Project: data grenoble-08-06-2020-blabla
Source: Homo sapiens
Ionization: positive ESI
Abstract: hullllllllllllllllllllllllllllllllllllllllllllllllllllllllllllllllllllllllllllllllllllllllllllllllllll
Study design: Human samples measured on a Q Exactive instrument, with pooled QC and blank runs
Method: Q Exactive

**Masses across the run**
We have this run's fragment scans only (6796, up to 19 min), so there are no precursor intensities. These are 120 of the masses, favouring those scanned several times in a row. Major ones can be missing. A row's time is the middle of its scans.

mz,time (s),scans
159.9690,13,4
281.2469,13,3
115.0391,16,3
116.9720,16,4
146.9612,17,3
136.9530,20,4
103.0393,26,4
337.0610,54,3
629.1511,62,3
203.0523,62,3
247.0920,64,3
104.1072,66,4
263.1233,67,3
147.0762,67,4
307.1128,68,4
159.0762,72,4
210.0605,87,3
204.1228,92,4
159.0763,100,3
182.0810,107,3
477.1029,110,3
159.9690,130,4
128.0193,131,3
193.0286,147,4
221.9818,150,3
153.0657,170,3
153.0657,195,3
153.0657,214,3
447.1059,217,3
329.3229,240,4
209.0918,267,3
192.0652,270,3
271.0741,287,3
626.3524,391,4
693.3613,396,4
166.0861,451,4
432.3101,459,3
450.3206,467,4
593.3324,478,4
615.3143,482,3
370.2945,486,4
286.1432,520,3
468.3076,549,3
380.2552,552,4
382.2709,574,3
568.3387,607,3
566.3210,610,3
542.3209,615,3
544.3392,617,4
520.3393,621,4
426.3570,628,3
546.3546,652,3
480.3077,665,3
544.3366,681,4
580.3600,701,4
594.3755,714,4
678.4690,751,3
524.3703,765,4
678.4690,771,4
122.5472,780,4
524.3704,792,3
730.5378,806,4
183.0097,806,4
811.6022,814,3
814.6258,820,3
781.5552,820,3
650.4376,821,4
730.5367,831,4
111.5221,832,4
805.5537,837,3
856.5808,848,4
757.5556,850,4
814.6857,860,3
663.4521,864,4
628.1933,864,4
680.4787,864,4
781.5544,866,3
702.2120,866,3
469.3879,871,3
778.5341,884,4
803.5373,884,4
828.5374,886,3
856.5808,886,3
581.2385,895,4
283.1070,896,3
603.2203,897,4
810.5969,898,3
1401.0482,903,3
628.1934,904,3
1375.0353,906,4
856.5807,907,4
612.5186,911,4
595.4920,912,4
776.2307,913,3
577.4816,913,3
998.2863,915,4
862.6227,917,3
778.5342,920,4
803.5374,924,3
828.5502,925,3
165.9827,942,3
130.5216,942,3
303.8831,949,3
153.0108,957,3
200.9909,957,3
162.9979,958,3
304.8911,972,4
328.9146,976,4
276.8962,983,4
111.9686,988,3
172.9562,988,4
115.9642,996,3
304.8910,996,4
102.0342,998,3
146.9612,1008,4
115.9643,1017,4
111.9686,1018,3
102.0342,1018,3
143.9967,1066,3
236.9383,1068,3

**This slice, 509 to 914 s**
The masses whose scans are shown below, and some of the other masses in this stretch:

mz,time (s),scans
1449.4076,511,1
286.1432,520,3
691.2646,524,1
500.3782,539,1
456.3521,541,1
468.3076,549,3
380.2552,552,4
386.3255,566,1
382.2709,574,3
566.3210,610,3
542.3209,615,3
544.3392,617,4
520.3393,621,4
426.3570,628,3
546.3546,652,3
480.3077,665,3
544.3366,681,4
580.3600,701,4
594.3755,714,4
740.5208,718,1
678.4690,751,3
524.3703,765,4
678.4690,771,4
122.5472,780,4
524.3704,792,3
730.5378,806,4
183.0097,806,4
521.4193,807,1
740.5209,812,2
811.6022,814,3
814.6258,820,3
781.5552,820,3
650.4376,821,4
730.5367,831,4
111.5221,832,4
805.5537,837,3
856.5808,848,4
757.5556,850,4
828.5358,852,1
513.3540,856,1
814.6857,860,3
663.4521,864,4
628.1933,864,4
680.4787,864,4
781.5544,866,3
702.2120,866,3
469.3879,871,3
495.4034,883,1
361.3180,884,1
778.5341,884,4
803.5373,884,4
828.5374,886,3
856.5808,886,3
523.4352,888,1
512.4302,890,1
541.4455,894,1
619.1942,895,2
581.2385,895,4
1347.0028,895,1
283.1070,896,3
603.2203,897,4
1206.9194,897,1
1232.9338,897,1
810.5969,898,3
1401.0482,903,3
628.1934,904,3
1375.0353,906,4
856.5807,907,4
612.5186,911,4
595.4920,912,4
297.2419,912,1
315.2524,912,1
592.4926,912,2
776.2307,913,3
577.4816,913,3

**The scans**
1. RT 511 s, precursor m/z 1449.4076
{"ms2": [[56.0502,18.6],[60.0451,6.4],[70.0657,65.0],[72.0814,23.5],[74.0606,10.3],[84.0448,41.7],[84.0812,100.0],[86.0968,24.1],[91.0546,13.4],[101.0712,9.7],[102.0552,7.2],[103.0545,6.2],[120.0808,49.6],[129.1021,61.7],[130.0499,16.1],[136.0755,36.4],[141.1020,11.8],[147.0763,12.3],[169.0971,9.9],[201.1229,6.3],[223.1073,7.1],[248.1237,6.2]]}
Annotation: By mass alone: 169.0971 C8H13N2O2+, 147.0763 C5H11N2O3+, 136.0755 C8H10NO+, 130.0499 C5H8NO3+, 129.1021 C6H13N2O+, 120.0808 C8H10N+, 103.0545 C8H7+, 102.0552 C4H8NO2+, 101.0712 C4H9N2O+, 91.0546 C7H7+, 86.0968 C5H12N+, 84.0812 C5H10N+, 84.0448 C4H6NO+, 74.0606 C3H8NO+, 72.0814 C4H10N+, 70.0657 C4H8N+. Commonly read as 136.0755 (tyrosine immonium), 120.0808 (phenylalanine immonium), 86.0968 (leucine or isoleucine immonium), though other structures fit.

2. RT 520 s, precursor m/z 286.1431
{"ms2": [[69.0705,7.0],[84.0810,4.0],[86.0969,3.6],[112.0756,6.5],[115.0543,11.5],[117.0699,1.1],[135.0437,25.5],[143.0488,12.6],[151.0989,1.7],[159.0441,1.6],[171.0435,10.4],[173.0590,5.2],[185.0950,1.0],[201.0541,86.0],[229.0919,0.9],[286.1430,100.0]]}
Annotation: The ion is C17H20NO3+. Class: Benzodioxoles.
Annotated peaks: 69.0705 C5H9+; 84.0810 C5H10N+; 86.0969 C5H12N+; 112.0756 C6H10NO+ (C11H10O2 lost); 115.0543 C9H7+ (C8H13NO3 lost); 135.0437 C8H7O2+ (C9H13NO lost); 143.0488 C10H7O+ (C7H13NO2 lost); 171.0435 C11H7O2+ (C6H13NO lost); 201.0541 C12H9O3+ (C5H11N lost); 286.1430 C17H20NO3+ precursor

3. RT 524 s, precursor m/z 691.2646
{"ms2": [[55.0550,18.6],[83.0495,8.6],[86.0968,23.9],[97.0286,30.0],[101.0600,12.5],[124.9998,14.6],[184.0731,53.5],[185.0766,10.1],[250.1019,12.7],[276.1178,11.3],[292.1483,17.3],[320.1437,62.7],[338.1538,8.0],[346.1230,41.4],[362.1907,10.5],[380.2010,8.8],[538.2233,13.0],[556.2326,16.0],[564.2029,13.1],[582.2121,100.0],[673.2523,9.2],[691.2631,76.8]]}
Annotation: By mass alone: 101.0600 C5H9O2+, 97.0286 C5H5O2+, 86.0968 C5H12N+, 83.0495 C5H7O+.

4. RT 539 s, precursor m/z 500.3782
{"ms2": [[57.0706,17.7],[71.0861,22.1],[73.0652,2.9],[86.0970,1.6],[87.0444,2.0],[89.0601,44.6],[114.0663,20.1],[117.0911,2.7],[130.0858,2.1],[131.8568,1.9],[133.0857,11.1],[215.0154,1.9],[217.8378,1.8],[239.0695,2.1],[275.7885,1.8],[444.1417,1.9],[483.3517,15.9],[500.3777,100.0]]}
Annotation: Ion C24H54NO9+, likely [M+NH4]+ of C24H50O9; structure open. Class: Organooxygen compounds.
Annotated peaks: 57.0706 C4H9+; 71.0861 C5H11+; 73.0652 C4H9O+; 87.0444 C4H7O2+; 89.0601 C4H9O2+; 117.0911 C6H13O2+; 133.0857 C6H13O3+; 500.3777 C24H54NO9+ precursor

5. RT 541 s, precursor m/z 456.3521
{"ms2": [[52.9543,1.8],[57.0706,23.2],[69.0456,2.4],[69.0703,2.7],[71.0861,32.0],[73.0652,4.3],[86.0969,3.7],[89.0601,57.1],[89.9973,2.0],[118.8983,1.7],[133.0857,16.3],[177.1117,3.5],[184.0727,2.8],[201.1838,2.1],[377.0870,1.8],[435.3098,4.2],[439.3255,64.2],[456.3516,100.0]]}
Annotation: Ion C22H50NO8+, likely [M+NH4]+ of C22H46O8; structure open. Class: Organooxygen compounds.
Structure candidates for C22H46O8 [M+NH4]+, most likely first: CCCCCCCCOCCOCCOCCOCCOCCOCCOCCO: 47%; CCCCC(CC)COCCOCCOCCOCCOCCOCCOCCO: 9%; not listed: 44%
Annotated peaks: 57.0706 C4H9+; 69.0703 C5H9+; 71.0861 C5H11+; 73.0652 C4H9O+; 89.0601 C4H9O2+; 133.0857 C6H13O3+; 177.1117 C8H17O4+; 456.3516 C22H50NO8+ precursor

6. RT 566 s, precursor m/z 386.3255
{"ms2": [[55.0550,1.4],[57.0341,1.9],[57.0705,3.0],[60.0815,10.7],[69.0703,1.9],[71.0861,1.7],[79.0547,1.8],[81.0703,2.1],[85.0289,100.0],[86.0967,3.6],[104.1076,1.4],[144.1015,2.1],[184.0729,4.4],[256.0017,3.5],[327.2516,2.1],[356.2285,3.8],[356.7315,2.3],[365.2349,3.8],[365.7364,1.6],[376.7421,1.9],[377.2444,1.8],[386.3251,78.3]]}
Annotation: Fragments are those of a acylcarnitine. Mass fits CAR 15:0, C22H43NO4, as [M+H]+.
Annotated peaks: 60.0815 C3H10N+; 85.0289 C4H5O2+; 386.3251 C22H44NO4+ precursor

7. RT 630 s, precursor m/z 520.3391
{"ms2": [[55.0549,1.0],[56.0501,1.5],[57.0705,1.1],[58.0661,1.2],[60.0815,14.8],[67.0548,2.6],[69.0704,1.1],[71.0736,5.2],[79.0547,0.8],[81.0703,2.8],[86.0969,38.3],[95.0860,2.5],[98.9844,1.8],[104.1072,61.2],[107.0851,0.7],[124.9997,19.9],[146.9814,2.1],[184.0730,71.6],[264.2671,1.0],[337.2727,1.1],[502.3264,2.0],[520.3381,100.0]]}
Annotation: The ion is C26H51NO7P+. Class: Glycerophospholipids.
Annotated peaks: 60.0815 C3H10N+; 86.0969 C5H12N+; 104.1072 C5H14NO+; 124.9997 C2H6O4P+; 184.0730 C5H15NO4P+; 520.3381 C26H51NO7P+ precursor

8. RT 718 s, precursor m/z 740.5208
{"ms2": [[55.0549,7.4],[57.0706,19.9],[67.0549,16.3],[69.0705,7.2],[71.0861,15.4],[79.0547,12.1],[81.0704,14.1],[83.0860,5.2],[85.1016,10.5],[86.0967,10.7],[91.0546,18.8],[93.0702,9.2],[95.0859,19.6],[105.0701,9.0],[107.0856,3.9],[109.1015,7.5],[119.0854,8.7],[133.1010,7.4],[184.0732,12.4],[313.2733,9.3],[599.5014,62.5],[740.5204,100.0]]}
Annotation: The ion is C41H75NO8P+. Class: Glycerophospholipids.
Annotated peaks: 55.0549 C4H7+; 57.0706 C4H9+; 67.0549 C5H7+; 69.0705 C5H9+; 71.0861 C5H11+; 79.0547 C6H7+; 81.0704 C6H9+; 83.0860 C6H11+; 85.1016 C6H13+; 86.0967 C5H12N+; 91.0546 C7H7+; 93.0702 C7H9+; 95.0859 C7H11+; 105.0701 C8H9+; 107.0856 C8H11+; 109.1015 C8H13+; 119.0854 C9H11+; 133.1010 C10H13+; 184.0732 C5H15NO4P+; 740.5204 C41H75NO8P+ precursor

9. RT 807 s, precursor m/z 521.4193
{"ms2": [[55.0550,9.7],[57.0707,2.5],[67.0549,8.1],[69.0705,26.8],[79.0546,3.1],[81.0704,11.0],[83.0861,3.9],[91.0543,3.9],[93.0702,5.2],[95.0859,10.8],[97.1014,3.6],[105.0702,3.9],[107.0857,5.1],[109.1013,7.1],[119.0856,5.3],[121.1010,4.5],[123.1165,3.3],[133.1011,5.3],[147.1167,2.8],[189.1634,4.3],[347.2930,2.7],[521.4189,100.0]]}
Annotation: Ion C32H57O5+, likely [M+H]+ of C32H56O5; structure open.
Annotated peaks: 55.0550 C4H7+; 57.0707 C4H9+; 67.0549 C5H7+; 69.0705 C5H9+; 79.0546 C6H7+; 81.0704 C6H9+; 83.0861 C6H11+; 91.0543 C7H7+; 93.0702 C7H9+; 95.0859 C7H11+; 97.1014 C7H13+; 105.0702 C8H9+; 107.0857 C8H11+; 109.1013 C8H13+; 119.0856 C9H11+; 121.1010 C9H13+; 123.1165 C9H15+; 133.1011 C10H13+; 147.1167 C11H15+; 189.1634 C14H21+; 521.4189 C32H57O5+ precursor

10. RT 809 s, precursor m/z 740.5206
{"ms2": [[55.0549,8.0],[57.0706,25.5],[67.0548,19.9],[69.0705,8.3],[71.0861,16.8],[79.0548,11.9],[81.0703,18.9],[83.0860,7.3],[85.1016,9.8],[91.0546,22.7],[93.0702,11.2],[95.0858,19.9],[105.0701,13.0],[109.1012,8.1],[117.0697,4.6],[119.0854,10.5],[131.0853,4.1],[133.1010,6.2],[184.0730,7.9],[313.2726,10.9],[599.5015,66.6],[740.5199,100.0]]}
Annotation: The ion is C41H75NO8P+. Class: Glycerophospholipids.
Annotated peaks: 55.0549 C4H7+; 57.0706 C4H9+; 67.0548 C5H7+; 69.0705 C5H9+; 71.0861 C5H11+; 79.0548 C6H7+; 81.0703 C6H9+; 83.0860 C6H11+; 85.1016 C6H13+; 91.0546 C7H7+; 93.0702 C7H9+; 95.0858 C7H11+; 105.0701 C8H9+; 109.1012 C8H13+; 117.0697 C9H9+; 119.0854 C9H11+; 131.0853 C10H11+; 133.1010 C10H13+; 184.0730 C5H15NO4P+; 740.5199 C41H75NO8P+ precursor

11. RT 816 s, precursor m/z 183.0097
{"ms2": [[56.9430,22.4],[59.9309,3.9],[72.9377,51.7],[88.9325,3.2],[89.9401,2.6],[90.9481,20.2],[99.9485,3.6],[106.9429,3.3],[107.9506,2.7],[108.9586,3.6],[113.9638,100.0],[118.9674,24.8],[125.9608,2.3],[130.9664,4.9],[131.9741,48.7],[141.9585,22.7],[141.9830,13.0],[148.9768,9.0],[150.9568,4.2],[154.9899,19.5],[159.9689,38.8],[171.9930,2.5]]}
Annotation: Reads as inorganic or metal-containing ion.

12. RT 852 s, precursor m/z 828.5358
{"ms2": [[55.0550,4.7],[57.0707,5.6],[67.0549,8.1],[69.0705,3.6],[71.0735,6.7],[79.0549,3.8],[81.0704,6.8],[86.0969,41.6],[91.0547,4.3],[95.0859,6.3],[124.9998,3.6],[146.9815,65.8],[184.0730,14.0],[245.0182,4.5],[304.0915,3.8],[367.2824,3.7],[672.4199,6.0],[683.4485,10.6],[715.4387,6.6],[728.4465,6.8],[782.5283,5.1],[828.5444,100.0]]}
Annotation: By mass alone: 95.0859 C7H11+, 91.0547 C7H7+, 86.0969 C5H12N+, 81.0704 C6H9+, 69.0705 C5H9+.

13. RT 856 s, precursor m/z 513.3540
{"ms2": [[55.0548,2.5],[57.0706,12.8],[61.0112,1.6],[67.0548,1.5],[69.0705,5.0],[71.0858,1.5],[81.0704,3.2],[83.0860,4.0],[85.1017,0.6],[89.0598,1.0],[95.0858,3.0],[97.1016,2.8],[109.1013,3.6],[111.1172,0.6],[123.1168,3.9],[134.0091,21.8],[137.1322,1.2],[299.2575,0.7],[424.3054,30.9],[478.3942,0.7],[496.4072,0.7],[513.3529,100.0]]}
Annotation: By mass alone: 123.1168 C9H15+, 109.1013 C8H13+, 97.1016 C7H13+, 95.0858 C7H11+, 83.0860 C6H11+, 81.0704 C6H9+, 69.0705 C5H9+, 55.0548 C4H7+.

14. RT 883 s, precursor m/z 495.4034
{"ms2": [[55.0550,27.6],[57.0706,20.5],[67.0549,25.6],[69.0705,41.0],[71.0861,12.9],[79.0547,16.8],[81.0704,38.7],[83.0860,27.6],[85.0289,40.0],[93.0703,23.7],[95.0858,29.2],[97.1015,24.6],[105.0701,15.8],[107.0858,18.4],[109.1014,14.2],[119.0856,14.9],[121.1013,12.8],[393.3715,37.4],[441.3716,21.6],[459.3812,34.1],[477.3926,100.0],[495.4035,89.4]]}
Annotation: Ion C30H55O5+, likely [M+H]+ of C30H54O5; structure open.
Annotated peaks: 55.0550 C4H7+; 57.0706 C4H9+; 67.0549 C5H7+; 69.0705 C5H9+; 71.0861 C5H11+; 79.0547 C6H7+; 81.0704 C6H9+; 83.0860 C6H11+; 85.0289 C4H5O2+; 93.0703 C7H9+; 95.0858 C7H11+; 97.1015 C7H13+; 105.0701 C8H9+; 107.0858 C8H11+; 109.1014 C8H13+; 119.0856 C9H11+; 121.1013 C9H13+; 495.4035 C30H55O5+ precursor

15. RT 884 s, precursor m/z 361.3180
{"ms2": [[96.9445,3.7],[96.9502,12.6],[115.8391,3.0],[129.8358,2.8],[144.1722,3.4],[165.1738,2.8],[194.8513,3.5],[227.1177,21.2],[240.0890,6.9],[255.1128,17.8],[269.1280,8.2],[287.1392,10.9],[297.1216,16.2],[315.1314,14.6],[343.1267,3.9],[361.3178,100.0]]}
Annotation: The ion is C21H42N2NaO+. Another ion of the same compound would help confirm this.

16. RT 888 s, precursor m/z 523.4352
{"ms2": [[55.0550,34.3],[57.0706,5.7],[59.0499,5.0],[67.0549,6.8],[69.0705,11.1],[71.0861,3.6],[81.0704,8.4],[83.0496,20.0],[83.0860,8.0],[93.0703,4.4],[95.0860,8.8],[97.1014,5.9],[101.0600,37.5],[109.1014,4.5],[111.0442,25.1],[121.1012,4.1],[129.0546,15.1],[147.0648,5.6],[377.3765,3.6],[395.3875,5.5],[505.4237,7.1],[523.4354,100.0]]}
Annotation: By mass alone: 129.0546 C6H9O3+, 121.1012 C9H13+, 111.0442 C6H7O2+, 109.1014 C8H13+, 101.0600 C5H9O2+, 97.1014 C7H13+, 95.0860 C7H11+, 93.0703 C7H9+, 83.0860 C6H11+, 83.0496 C5H7O+, 81.0704 C6H9+, 71.0861 C5H11+, 69.0705 C5H9+.

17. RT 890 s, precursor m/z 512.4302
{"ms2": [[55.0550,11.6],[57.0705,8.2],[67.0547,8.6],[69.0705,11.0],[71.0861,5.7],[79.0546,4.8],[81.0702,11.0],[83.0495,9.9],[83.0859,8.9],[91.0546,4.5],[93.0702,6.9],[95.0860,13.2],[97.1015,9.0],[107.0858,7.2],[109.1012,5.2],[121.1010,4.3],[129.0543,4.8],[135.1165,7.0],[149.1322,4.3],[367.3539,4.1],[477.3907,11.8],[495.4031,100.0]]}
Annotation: Best ion formula, uncertain: C30H58NO5+.

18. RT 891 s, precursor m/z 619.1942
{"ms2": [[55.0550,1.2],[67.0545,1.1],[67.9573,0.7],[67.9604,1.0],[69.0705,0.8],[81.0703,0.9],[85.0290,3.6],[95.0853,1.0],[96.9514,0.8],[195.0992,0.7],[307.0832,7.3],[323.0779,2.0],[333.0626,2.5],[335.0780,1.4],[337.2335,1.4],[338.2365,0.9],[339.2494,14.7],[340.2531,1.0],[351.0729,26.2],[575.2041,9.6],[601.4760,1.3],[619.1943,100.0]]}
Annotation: Best ion formula, uncertain: C33H32KN4O6+. Another ion of the same compound would help confirm this.
Annotated peaks: 55.0550 C4H7+; 67.0545 C5H7+; 85.0290 C4H5O2+; 307.0832 C16H11N4O3+; 323.0779 C16H11N4O4+; 333.0626 C17H9N4O4+; 335.0780 C17H11N4O4+; 351.0729 C17H11N4O5+; 619.1943 C33H32KN4O6+ precursor

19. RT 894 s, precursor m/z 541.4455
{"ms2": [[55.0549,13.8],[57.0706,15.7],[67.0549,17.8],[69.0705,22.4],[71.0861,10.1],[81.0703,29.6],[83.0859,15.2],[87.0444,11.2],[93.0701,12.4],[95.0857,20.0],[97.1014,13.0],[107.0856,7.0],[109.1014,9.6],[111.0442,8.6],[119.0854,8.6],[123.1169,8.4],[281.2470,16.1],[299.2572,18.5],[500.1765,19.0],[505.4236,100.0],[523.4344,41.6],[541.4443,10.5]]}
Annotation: Best ion formula, uncertain: C32H61O6+.

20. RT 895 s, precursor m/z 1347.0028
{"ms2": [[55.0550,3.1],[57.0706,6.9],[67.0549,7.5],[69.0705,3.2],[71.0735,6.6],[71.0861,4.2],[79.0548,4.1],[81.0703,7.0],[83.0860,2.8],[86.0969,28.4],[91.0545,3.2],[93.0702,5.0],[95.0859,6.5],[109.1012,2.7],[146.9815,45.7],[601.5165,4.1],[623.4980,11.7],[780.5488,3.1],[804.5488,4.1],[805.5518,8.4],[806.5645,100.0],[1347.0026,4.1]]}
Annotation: By mass alone: 95.0859 C7H11+, 93.0702 C7H9+, 86.0969 C5H12N+, 81.0703 C6H9+.

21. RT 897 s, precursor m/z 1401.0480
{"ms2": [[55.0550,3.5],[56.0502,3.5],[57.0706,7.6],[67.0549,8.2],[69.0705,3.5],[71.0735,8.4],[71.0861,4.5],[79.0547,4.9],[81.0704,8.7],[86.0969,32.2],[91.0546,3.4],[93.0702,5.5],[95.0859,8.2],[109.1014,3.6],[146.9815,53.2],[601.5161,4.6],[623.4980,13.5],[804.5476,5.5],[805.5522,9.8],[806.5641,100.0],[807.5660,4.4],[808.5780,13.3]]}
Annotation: By mass alone: 95.0859 C7H11+, 93.0702 C7H9+, 86.0969 C5H12N+, 81.0704 C6H9+.

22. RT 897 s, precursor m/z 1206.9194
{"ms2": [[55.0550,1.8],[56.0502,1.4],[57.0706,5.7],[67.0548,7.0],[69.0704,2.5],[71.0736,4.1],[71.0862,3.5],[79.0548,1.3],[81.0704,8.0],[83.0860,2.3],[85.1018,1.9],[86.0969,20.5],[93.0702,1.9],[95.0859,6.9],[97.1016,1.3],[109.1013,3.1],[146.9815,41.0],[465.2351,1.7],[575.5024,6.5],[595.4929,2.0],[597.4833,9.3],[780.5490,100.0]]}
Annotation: By mass alone: 95.0859 C7H11+, 86.0969 C5H12N+, 81.0704 C6H9+, 67.0548 C5H7+. Commonly read as 86.0969 (leucine or isoleucine immonium), though other structures fit.

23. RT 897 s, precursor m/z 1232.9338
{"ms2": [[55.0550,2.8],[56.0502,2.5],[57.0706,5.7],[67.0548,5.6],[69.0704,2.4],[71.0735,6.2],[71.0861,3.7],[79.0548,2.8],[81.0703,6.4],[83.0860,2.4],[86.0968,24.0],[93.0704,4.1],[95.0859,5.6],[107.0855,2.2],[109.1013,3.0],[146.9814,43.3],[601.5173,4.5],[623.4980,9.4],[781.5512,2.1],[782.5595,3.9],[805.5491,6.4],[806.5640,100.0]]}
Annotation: By mass alone: 95.0859 C7H11+, 86.0968 C5H12N+, 81.0703 C6H9+, 67.0548 C5H7+. Commonly read as 86.0968 (leucine or isoleucine immonium), though other structures fit.

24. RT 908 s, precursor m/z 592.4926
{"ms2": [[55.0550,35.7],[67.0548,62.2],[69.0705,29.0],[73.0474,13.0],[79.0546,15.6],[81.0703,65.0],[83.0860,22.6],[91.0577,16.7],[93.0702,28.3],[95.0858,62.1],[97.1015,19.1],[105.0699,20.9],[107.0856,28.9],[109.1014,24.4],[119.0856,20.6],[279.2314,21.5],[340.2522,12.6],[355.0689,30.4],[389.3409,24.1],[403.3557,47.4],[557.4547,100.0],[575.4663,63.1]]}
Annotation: Best ion formula, uncertain: C36H66NO5+. Another ion of the same compound would help confirm this.
Annotated peaks: 55.0550 C4H7+; 67.0548 C5H7+; 69.0705 C5H9+; 79.0546 C6H7+; 81.0703 C6H9+; 83.0860 C6H11+; 93.0702 C7H9+; 95.0858 C7H11+; 97.1015 C7H13+; 105.0699 C8H9+; 107.0856 C8H11+; 109.1014 C8H13+; 119.0856 C9H11+; 279.2314 C18H31O2+; 389.3409 C26H45O2+; 575.4663 C36H63O5+ (NH3 lost)

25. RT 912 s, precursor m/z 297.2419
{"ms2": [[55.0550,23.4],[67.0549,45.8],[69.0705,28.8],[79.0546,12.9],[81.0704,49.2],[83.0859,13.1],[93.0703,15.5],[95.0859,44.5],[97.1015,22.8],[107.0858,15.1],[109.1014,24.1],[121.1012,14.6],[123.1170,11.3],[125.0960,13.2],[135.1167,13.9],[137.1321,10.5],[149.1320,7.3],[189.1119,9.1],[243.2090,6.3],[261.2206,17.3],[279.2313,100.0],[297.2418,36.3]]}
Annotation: The ion is C18H33O3+.
Annotated peaks: 55.0550 C4H7+; 67.0549 C5H7+; 69.0705 C5H9+; 79.0546 C6H7+; 81.0704 C6H9+; 83.0859 C6H11+; 93.0703 C7H9+; 95.0859 C7H11+; 97.1015 C7H13+; 107.0858 C8H11+ (C10H22O3 lost); 109.1014 C8H13+ (C10H20O3 lost); 121.1012 C9H13+ (C9H20O3 lost); 123.1170 C9H15+ (C9H18O3 lost); 125.0960 C8H13O+ (C10H20O2 lost); 135.1167 C10H15+ (C8H18O3 lost); 137.1321 C10H17+ (C8H16O3 lost); 149.1320 C11H17+ (C7H16O3 lost); 297.2418 C18H33O3+ precursor

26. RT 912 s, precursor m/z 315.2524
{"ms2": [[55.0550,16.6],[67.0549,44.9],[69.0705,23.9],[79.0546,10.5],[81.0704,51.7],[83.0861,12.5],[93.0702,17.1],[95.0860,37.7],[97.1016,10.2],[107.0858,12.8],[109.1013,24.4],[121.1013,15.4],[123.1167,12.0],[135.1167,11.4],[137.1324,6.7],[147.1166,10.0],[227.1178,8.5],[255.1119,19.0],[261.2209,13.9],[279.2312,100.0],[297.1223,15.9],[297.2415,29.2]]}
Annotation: The ion is C18H35O4+. Class: Fatty Acyls.
Annotated peaks: 55.0550 C4H7+; 67.0549 C5H7+; 69.0705 C5H9+; 79.0546 C6H7+; 81.0704 C6H9+; 83.0861 C6H11+; 93.0702 C7H9+; 95.0860 C7H11+; 97.1016 C7H13+; 107.0858 C8H11+; 109.1013 C8H13+; 121.1013 C9H13+; 123.1167 C9H15+ (C9H20O4 lost); 135.1167 C10H15+; 137.1324 C10H17+ (C8H18O4 lost); 147.1166 C11H15+; 261.2209 C18H29O+ (3 H2O lost)

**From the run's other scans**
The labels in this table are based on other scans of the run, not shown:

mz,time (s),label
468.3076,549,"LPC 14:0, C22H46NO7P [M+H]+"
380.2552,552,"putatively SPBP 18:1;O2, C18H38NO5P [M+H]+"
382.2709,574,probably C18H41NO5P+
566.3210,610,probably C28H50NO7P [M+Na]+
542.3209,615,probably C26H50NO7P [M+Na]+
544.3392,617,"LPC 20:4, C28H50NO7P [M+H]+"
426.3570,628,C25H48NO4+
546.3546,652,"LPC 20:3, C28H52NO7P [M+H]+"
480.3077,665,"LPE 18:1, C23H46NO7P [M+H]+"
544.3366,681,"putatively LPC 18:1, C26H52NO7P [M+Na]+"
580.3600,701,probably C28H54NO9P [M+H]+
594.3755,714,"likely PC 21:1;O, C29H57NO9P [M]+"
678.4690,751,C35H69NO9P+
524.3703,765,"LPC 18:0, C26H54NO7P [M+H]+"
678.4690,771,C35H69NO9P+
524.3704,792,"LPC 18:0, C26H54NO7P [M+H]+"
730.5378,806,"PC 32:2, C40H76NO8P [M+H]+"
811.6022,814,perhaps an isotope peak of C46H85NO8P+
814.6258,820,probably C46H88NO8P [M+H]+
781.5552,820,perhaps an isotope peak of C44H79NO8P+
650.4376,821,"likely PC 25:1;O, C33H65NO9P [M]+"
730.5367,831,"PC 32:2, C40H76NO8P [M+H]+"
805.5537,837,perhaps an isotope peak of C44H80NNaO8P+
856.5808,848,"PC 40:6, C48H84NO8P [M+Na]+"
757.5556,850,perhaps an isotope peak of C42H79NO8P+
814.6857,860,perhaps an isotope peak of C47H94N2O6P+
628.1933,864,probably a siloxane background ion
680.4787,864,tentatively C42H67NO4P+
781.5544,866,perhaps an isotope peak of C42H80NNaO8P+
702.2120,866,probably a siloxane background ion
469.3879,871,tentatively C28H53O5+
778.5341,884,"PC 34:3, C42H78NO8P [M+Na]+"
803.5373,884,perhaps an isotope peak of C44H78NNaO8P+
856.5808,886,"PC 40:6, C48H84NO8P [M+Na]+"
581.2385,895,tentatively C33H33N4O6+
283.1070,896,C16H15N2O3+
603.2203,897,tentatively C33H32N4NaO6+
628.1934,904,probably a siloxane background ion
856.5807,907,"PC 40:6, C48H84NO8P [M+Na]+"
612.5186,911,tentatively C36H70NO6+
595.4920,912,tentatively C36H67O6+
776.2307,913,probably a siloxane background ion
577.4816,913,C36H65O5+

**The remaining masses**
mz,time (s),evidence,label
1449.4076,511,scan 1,unassigned
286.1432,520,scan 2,C17H20NO3+
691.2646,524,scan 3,unassigned
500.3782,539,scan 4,probably C24H50O9 [M+NH4]+
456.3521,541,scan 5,probably C22H46O8 [M+NH4]+
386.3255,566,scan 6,"CAR 15:0, C22H43NO4 [M+H]+"
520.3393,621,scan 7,C26H51NO7P+
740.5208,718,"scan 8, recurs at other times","C41H75NO8P+ (perhaps background, or a peak's tail)"
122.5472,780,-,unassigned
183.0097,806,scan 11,probably an inorganic or metal-containing ion
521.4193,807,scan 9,probably C32H56O5 [M+H]+
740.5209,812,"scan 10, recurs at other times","C41H75NO8P+ (perhaps background, or a peak's tail)"
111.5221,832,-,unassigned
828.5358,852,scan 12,unassigned
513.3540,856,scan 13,unassigned
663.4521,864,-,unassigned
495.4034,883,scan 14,probably C30H54O5 [M+H]+
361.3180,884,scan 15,probably C21H42N2NaO+
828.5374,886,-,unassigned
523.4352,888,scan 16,unassigned
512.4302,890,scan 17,tentatively C30H58NO5+
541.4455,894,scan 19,tentatively C32H61O6+
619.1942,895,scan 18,tentatively C33H32KN4O6+
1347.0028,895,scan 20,unassigned
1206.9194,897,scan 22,unassigned
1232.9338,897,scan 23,unassigned
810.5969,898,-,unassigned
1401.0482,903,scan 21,unassigned
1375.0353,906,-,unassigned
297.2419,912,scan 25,C18H33O3+
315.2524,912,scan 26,C18H35O4+
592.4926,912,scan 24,tentatively C36H66NO5+